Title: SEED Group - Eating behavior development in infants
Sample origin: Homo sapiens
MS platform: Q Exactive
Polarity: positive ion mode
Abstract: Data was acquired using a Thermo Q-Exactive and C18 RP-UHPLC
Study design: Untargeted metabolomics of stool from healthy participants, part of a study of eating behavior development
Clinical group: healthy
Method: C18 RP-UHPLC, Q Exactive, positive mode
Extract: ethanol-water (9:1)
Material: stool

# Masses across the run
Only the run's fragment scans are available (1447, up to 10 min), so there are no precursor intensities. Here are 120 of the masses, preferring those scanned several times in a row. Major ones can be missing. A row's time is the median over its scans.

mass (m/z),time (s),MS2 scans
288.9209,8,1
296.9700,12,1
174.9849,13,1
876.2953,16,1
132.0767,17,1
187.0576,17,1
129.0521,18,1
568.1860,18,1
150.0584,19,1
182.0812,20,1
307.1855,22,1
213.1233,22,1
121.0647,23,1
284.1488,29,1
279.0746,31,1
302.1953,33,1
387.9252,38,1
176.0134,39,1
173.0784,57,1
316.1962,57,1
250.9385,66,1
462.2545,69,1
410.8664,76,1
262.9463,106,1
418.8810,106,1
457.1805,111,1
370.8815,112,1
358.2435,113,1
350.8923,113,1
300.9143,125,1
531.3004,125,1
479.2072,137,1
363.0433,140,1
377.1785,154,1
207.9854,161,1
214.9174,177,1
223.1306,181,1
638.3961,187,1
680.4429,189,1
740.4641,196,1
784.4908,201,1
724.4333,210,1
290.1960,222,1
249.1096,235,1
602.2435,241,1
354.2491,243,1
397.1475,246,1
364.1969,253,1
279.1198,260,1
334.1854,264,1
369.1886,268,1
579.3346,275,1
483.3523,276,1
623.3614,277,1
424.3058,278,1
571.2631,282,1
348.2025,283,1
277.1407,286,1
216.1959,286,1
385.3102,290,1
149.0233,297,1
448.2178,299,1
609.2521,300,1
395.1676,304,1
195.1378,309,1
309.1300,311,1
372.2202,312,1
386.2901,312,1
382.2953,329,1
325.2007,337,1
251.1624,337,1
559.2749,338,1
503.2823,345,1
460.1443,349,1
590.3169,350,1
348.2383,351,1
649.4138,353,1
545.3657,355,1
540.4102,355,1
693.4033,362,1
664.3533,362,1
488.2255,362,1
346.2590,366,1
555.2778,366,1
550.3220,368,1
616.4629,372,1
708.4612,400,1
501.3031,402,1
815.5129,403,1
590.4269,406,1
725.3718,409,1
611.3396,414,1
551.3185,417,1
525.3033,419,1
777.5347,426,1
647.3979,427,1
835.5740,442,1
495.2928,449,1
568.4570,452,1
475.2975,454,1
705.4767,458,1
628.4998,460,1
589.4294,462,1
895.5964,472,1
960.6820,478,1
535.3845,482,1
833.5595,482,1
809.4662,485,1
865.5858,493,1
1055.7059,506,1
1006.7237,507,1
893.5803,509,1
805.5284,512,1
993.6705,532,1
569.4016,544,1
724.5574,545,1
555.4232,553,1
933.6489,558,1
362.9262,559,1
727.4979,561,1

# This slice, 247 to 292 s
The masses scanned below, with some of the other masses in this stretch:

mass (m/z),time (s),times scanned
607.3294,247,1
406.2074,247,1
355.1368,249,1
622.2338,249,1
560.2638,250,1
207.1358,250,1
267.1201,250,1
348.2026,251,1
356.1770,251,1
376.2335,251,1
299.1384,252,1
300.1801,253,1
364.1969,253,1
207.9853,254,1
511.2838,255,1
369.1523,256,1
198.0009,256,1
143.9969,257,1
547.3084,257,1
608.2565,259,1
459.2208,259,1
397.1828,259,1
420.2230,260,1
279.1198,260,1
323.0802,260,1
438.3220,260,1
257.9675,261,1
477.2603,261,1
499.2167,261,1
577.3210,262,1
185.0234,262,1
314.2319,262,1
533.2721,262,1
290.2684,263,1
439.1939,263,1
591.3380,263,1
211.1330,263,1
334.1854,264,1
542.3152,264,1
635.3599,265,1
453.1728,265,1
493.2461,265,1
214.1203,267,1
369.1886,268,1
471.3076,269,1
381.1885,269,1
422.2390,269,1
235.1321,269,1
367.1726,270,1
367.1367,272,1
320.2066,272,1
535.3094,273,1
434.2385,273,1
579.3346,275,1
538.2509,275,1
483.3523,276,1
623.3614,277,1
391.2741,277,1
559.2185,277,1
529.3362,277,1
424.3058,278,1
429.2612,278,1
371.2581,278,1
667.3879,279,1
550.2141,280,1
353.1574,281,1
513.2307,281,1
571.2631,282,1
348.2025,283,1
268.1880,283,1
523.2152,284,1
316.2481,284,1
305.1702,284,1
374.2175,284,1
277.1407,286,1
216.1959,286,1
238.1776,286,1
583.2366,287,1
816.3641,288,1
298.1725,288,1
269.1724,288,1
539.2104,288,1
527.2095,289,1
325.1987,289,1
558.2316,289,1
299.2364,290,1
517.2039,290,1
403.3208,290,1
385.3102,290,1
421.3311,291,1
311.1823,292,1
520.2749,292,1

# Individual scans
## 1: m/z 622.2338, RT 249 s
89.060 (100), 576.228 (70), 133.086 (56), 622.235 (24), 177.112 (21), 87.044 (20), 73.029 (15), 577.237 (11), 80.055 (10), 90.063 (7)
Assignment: Level 4: C26H40NO16+.
Peak formulas, by exact mass: 73.029: C3H5O2+ | 87.044: C4H7O2+ | 89.060: C4H9O2+ | 177.112: C8H17O4+ | 576.228: C25H38NO14+ (CH2O2 lost) | 577.237: C25H39NO14+• | 622.235: C26H40NO16+ precursor

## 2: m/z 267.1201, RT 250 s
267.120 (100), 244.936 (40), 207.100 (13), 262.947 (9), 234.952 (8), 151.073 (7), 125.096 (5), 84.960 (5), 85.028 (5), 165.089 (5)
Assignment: Best ion formula, uncertain: C12H20NaO5+.

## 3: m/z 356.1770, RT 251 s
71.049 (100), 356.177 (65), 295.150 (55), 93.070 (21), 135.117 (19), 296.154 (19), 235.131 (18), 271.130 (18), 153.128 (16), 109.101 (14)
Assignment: Fragments with one fitting formula: 153.128 C10H17O+, 135.117 C10H15+, 109.101 C8H13+, 93.070 C7H9+, 71.049 C4H7O+.

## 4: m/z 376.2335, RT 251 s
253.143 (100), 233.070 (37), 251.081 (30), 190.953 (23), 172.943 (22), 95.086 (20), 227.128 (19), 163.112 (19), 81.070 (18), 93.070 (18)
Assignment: Ion formula C18H34NO7+; adduct and structure open. A better scan would help confirm this. Much of the strong signal is not assigned to this ion.

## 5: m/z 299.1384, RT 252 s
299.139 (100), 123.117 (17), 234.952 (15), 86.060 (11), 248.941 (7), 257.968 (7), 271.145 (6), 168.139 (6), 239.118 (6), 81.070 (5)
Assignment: Best ion formula, uncertain: C17H19N2O3+. A better scan would help confirm this. Confidence 0.77.
Peak formulas, by exact mass: 81.070: C6H9+ | 86.060: C4H8NO+ | 123.117: C9H15+ | 239.118: C15H15N2O+ (C2H4O2 lost) | 271.145: C16H19N2O2+ (CO lost) | 299.139: C17H19N2O3+ precursor

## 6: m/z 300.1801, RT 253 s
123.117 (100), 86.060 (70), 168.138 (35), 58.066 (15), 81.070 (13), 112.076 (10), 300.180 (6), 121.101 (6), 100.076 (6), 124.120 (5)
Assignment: Ion formula C15H26NO5+; adduct and structure open. Confidence 1.00.
Peak formulas, by exact mass: 58.066: C3H8N+ | 81.070: C6H9+ | 86.060: C4H8NO+ | 100.076: C5H10NO+ | 112.076: C6H10NO+ | 121.101: C9H13+ | 123.117: C9H15+ | 168.138: C10H18NO+ | 300.180: C15H26NO5+ precursor

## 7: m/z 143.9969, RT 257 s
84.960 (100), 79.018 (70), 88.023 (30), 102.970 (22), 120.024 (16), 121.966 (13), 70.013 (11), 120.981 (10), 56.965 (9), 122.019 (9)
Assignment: Likely inorganic or metal-containing ion. A better scan would help confirm this. Confidence 0.78.

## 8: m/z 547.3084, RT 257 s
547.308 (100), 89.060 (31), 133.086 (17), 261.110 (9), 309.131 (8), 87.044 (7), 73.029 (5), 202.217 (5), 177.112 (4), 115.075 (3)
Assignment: Fragments with one fitting formula: 115.075 C6H11O2+, 89.060 C4H9O2+, 87.044 C4H7O2+, 73.029 C3H5O2+.

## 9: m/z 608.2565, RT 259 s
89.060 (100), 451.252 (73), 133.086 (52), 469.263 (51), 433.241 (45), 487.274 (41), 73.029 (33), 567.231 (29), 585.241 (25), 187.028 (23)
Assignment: Fragments with one fitting formula: 89.060 C4H9O2+, 73.029 C3H5O2+.

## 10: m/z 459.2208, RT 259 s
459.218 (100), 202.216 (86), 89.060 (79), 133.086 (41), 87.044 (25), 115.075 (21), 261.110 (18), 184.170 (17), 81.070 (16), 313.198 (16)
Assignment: Fragments with one fitting formula: 115.075 C6H11O2+, 89.060 C4H9O2+, 87.044 C4H7O2+, 81.070 C6H9+.

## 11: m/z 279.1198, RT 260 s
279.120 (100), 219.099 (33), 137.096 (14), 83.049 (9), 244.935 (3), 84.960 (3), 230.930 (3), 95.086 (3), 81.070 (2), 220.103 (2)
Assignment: Best ion formula, uncertain: C13H20NaO5+. Confidence 0.59.
Peak formulas, by exact mass: 81.070: C6H9+ | 83.049: C5H7O+ | 95.086: C7H11+ | 137.096: C9H13O+ | 219.099: C11H16NaO3+ (C2H4O2 lost) | 279.120: C13H20NaO5+ precursor

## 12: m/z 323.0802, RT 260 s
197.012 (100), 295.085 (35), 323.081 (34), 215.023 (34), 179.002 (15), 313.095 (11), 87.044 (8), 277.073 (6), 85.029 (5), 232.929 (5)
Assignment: Likely metal adduct ion. Confidence 0.71.

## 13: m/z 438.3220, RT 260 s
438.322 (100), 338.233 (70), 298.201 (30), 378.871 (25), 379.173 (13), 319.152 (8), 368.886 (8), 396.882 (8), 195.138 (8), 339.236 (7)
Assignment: Ion C25H44NO5+, likely [M+H]+ of C25H43NO5; structure open. A better scan would help confirm this. Confidence 0.71.
Candidates for C25H43NO5 [M+H]+, with the chance of each: CC(CCC(N)C(=O)O)C1CCC2C3C(O)CC4CC(O)CCC4(C)C3CC(O)C12C (in silico): 8% | CC(CC(N)C(=O)O)C1CCC2C3C(CC(O)C12C)C1(C)CCC(O)CC1CC3(C)O (in silico): 4% | not listed: 88%
Peak formulas, by exact mass: 195.138: C12H19O2+ | 298.201: C16H28NO4+ | 338.233: C19H32NO4+ | 438.322: C25H44NO5+ precursor

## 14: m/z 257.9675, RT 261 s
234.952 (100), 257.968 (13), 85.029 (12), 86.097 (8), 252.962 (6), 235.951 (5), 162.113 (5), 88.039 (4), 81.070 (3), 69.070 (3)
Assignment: No annotation.

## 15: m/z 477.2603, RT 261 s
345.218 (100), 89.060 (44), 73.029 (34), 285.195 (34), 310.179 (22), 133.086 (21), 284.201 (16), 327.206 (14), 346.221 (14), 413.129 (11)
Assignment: Ion C25H37N2O7+, likely [M+H]+ of C25H36N2O7; structure open. Confidence 0.80.
Peak formulas, by exact mass: 73.029: C3H5O2+ | 284.201: C19H26NO+ | 285.195: C18H25N2O+ | 310.179: C17H26O5+• | 327.206: C20H27N2O2+ | 345.218: C20H29N2O3+

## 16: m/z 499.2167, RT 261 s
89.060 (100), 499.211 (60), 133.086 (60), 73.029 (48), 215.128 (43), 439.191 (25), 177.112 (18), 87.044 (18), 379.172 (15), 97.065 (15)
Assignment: Fragments with one fitting formula: 97.065 C6H9O+, 89.060 C4H9O2+, 87.044 C4H7O2+, 73.029 C3H5O2+.

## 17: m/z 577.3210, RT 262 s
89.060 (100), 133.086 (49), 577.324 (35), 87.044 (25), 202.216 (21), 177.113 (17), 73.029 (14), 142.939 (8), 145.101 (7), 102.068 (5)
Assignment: Ion C26H50NaO12+, likely [M+Na]+ of C26H50O12; structure open. Another ion of the same compound would help confirm this. Confidence 0.78.
Peak formulas, by exact mass: 73.029: C3H5O2+ | 87.044: C4H7O2+ | 89.060: C4H9O2+ | 145.101: C11H13+ | 177.113: C8H17O4+ | 577.324: C26H50NaO12+ precursor

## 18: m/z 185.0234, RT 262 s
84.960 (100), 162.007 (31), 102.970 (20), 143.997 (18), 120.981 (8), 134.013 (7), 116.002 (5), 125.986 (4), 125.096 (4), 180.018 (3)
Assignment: Reads as calcium adduct ion (CaC5H9N2O3+). Confidence 0.93.

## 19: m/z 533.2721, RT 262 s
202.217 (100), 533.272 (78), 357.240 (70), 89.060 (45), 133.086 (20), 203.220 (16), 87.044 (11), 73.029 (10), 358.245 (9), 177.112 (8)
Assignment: Best ion formula, uncertain: C27H42NaO9+. Confidence 0.82.
Peak formulas, by exact mass: 73.029: C3H5O2+ | 87.044: C4H7O2+ | 89.060: C4H9O2+ | 177.112: C8H17O4+ | 357.240: C21H34NaO3+ | 533.272: C27H42NaO9+ precursor

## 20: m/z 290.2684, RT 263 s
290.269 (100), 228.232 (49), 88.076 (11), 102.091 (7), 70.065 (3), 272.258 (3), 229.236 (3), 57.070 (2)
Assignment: Likely 2-[decyl-[2-(2-hydroxyethoxy)ethyl]amino]ethanol, CCCCCCCCCCN(CCO)CCOCCO or a close isomer (C16H35NO3, [M+H]+). Confidence 0.72.
Peak formulas, by exact mass: 70.065: C4H8N+ | 88.076: C4H10NO+ | 102.091: C5H12NO+ | 228.232: C14H30NO+ (C2H6O2 lost) | 272.258: C16H34NO2+ (H2O lost) | 290.269: C16H36NO3+ precursor

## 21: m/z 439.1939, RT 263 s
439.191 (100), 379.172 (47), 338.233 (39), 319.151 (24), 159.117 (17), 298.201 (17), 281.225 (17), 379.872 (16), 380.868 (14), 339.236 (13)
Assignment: Mass differences fit C2H4O2 to 379.172. Fragments with one fitting formula: 159.117 C12H15+.

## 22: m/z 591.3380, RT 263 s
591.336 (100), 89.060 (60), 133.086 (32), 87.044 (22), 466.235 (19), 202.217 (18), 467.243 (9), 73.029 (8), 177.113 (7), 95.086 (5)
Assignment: Fragments with one fitting formula: 95.086 C7H11+, 89.060 C4H9O2+, 87.044 C4H7O2+, 73.029 C3H5O2+.

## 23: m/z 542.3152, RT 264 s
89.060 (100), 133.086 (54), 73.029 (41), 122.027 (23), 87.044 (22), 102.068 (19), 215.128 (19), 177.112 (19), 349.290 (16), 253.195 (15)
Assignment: Ion C24H48NO12+, likely [M+NH4]+ of C24H44O12; structure open. A better scan would help confirm this. Confidence 0.70.
Peak formulas, by exact mass: 73.029: C3H5O2+ | 87.044: C4H7O2+ | 89.060: C4H9O2+ | 177.112: C8H17O4+ | 215.128: C11H19O4+ | 253.195: C19H25+

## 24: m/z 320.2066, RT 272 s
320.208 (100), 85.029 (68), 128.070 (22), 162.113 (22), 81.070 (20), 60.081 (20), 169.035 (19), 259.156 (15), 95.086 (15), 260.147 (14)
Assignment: [M+H]+ of CAR 8:0;O2, C15H29NO6 (rule-based lipid annotation). Only the carbons, unsaturation and extra oxygens of the chain are known.
Peak formulas, by exact mass: 60.081: C3H10N+ | 81.070: C6H9+ | 85.029: C4H5O2+ | 95.086: C7H11+ | 128.070: C6H10NO2+ | 162.113: C7H16NO3+ | 320.208: C15H30NO6+ precursor

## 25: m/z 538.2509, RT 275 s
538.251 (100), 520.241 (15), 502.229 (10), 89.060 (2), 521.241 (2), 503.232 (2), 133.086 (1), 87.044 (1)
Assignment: Formula only (level 4): ion C23H40NO13+; adduct uncertain.
Peak formulas, by exact mass: 87.044: C4H7O2+ | 89.060: C4H9O2+ | 502.229: C23H36NO11+ (2 H2O lost) | 520.241: C23H38NO12+ (H2O lost) | 538.251: C23H40NO13+ precursor

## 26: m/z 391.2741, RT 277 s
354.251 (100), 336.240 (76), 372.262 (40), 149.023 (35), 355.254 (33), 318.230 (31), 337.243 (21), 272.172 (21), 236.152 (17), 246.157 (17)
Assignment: Not annotated.

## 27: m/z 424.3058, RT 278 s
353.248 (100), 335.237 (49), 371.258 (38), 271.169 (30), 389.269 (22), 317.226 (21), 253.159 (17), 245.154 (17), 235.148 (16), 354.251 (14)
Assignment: Tentatively 7-Ketodeoxycholic acid, CC(CCC(=O)O)C1CCC2C3C(=O)CC4CC(O)CCC4(C)C3CC(O)C12C (C24H38O5, [M+NH4]+). Confidence 0.67.
Candidates for C24H38O5 [M+NH4]+, with the chance of each: 7-Ketodeoxycholic acid, CC(CCC(=O)O)C1CCC2C3C(=O)CC4CC(O)CCC4(C)C3CC(O)C12C: 67% | not listed: 33%
Peak formulas, by exact mass: 335.237: C24H31O+ | 353.248: C24H33O2+ | 371.258: C24H35O3+ (2 H2O + NH3 lost) | 389.269: C24H37O4+ (H2O + NH3 lost)

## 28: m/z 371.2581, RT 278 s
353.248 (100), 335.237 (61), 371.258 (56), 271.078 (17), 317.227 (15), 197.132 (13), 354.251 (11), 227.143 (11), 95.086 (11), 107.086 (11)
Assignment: Comes out with scan 27, and together they fit one molecule, C24H38O5, as [M+NH4]+ there and [M+H-2H2O]+ here. So this ion is probably C24H35O3+.
Peak formulas, by exact mass: 95.086: C7H11+ | 107.086: C8H11+ | 197.132: C15H17+ | 317.227: C24H29+ (3 H2O lost) | 335.237: C24H31O+ (2 H2O lost) | 353.248: C24H33O2+ (H2O lost) | 371.258: C24H35O3+ precursor

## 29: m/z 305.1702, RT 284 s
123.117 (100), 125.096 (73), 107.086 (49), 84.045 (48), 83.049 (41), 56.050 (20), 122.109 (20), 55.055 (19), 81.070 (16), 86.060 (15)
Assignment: Formula candidates: C13H25N2O6+, score 0.41. Fragments with one fitting formula: 125.096 C8H13O+, 123.117 C9H15+, 107.086 C8H11+, 86.060 C4H8NO+, 84.045 C4H6NO+, 83.049 C5H7O+, 81.070 C6H9+, 56.050 C3H6N+, 55.055 C4H7+.

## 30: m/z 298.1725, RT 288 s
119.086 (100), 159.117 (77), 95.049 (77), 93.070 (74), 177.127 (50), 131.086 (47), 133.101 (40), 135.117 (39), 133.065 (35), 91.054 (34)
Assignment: Fragments with one fitting formula: 95.049 C6H7O+, 93.070 C7H9+, 91.054 C7H7+.

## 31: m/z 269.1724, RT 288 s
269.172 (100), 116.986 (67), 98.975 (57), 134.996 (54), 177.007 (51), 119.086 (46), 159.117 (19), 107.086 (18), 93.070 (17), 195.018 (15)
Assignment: Unassigned.

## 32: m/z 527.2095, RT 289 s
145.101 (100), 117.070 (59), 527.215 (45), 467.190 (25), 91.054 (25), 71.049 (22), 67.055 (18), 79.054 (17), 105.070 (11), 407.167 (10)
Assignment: Formula candidates: C23H36NaO12+, score 0.20; C29H35O7S+, score 0.17. Fragments with one fitting formula: 145.101 C11H13+, 117.070 C9H9+, 105.070 C8H9+, 91.054 C7H7+, 79.054 C6H7+, 71.049 C4H7O+, 67.055 C5H7+.

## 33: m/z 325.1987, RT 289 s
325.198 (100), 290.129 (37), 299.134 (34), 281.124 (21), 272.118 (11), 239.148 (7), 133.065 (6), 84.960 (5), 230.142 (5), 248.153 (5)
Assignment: Best ion formula, uncertain: C16H30NaO5+. A better scan would help confirm this.

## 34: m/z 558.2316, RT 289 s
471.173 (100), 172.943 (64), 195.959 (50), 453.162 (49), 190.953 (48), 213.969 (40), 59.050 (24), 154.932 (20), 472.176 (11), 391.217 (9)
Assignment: Best ion formula, uncertain: C24H41KNO11+. Another ion of the same compound would help confirm this. Much of the strong signal is not assigned to this ion.

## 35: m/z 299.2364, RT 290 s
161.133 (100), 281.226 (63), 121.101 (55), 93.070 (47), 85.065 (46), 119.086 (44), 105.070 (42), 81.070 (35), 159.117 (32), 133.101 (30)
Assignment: Ion formula C21H31O+; adduct and structure open. Confidence 0.99.
Peak formulas, by exact mass: 81.070: C6H9+ | 85.065: C5H9O+ | 93.070: C7H9+ | 105.070: C8H9+ | 119.086: C9H11+ | 121.101: C9H13+ | 159.117: C12H15+ | 161.133: C12H17+ | 281.226: C21H29+ (H2O lost)

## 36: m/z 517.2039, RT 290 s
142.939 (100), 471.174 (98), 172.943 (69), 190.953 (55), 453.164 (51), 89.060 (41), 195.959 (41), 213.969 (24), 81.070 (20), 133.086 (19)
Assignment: Fragments with one fitting formula: 89.060 C4H9O2+, 81.070 C6H9+.

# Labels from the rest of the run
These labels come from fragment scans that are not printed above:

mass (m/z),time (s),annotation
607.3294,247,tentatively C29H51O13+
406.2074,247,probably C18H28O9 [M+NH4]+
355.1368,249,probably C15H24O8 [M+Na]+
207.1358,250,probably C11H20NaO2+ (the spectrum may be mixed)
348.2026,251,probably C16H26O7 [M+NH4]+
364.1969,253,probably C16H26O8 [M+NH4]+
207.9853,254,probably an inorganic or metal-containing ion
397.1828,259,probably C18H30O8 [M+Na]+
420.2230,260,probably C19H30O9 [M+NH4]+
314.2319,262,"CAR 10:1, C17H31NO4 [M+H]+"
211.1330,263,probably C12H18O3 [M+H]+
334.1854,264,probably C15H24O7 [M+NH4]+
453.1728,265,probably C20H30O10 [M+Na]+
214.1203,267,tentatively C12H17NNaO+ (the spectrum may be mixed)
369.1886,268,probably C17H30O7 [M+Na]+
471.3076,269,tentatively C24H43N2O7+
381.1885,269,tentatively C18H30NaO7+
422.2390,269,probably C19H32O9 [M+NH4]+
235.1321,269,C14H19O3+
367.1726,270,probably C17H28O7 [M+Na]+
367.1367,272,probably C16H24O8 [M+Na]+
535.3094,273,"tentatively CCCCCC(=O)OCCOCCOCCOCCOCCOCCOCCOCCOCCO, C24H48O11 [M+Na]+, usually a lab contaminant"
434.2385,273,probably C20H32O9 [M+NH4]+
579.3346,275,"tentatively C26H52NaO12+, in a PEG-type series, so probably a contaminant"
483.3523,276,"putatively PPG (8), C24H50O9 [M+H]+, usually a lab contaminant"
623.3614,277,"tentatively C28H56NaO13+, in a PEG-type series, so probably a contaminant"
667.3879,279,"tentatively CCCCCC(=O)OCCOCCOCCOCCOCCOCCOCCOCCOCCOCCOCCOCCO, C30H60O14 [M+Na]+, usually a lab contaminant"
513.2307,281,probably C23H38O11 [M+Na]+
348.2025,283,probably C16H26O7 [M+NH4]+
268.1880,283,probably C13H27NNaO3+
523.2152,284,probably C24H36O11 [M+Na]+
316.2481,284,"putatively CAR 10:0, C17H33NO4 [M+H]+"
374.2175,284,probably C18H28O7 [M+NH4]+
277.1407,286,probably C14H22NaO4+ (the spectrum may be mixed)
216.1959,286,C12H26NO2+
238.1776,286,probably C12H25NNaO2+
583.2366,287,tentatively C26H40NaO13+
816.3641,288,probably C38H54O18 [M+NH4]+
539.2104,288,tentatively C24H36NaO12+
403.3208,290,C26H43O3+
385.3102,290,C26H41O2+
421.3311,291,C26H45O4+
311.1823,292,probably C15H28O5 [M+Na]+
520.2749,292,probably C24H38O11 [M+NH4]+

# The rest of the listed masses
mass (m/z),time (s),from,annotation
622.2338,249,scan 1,C26H40NO16+
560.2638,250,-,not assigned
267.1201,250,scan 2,tentatively C12H20NaO5+
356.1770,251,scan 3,not assigned
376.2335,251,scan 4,probably C18H34NO7+ (the spectrum may be mixed)
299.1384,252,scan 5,tentatively C17H19N2O3+
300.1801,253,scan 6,C15H26NO5+
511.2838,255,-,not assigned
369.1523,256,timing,probably [M+Na]+ of the molecule that gives 364.1969 (C16H26O8)
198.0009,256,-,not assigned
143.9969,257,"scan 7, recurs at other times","probably an inorganic or metal-containing ion (perhaps background, or a peak's tail)"
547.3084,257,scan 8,not assigned
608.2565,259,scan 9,not assigned
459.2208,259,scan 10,not assigned
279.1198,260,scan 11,tentatively C13H20NaO5+
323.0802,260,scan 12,probably a metal adduct ion
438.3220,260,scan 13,probably C25H43NO5 [M+H]+
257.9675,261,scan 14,not assigned
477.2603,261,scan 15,probably C25H36N2O7 [M+H]+
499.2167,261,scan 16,not assigned
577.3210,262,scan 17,probably C26H50O12 [M+Na]+
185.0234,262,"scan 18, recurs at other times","probably a calcium adduct ion (perhaps background, or a peak's tail)"
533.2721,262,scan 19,tentatively C27H42NaO9+
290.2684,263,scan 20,"likely 2-[decyl-[2-(2-hydroxyethoxy)ethyl]amino]ethanol or an isomer, C16H35NO3 [M+H]+, usually a lab contaminant"
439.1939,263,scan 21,not assigned
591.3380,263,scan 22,not assigned
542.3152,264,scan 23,probably C24H44O12 [M+NH4]+
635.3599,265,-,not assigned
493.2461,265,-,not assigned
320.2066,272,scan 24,"CAR 8:0;O2, C15H29NO6 [M+H]+"
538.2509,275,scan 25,C23H40NO13+
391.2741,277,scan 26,not assigned
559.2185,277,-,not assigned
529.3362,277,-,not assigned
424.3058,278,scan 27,"tentatively 7-Ketodeoxycholic acid, C24H38O5 [M+NH4]+"
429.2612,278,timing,probably [M+Na]+ of the molecule that gives 424.3058 (tentatively 7-Ketodeoxycholic acid)
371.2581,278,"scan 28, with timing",probably [M+H-2H2O]+ of the molecule that gives 424.3058 (tentatively 7-Ketodeoxycholic acid)
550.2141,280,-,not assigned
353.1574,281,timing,probably [M+Na]+ of the molecule that gives 348.2025 (C16H26O7)
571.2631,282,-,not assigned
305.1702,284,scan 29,not assigned
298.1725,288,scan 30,not assigned
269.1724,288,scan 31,not assigned
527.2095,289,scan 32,not assigned
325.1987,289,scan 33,tentatively C16H30NaO5+
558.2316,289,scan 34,tentatively C24H41KNO11+ (the spectrum may be mixed)
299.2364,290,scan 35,C21H31O+
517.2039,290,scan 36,not assigned

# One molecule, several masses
- At 253 s, 2 masses probably come from one molecule, C16H26O8: 364.1969 [M+NH4]+ and 369.1523 [M+Na]+.
- At 278 s, 3 masses probably come from one molecule, tentatively 7-Ketodeoxycholic acid (C24H38O5): 424.3058 [M+NH4]+, 429.2612 [M+Na]+ and 371.2581 [M+H-2H2O]+.
- At 283 s, 2 masses probably come from one molecule, C16H26O7: 348.2025 [M+NH4]+ and 353.1574 [M+Na]+.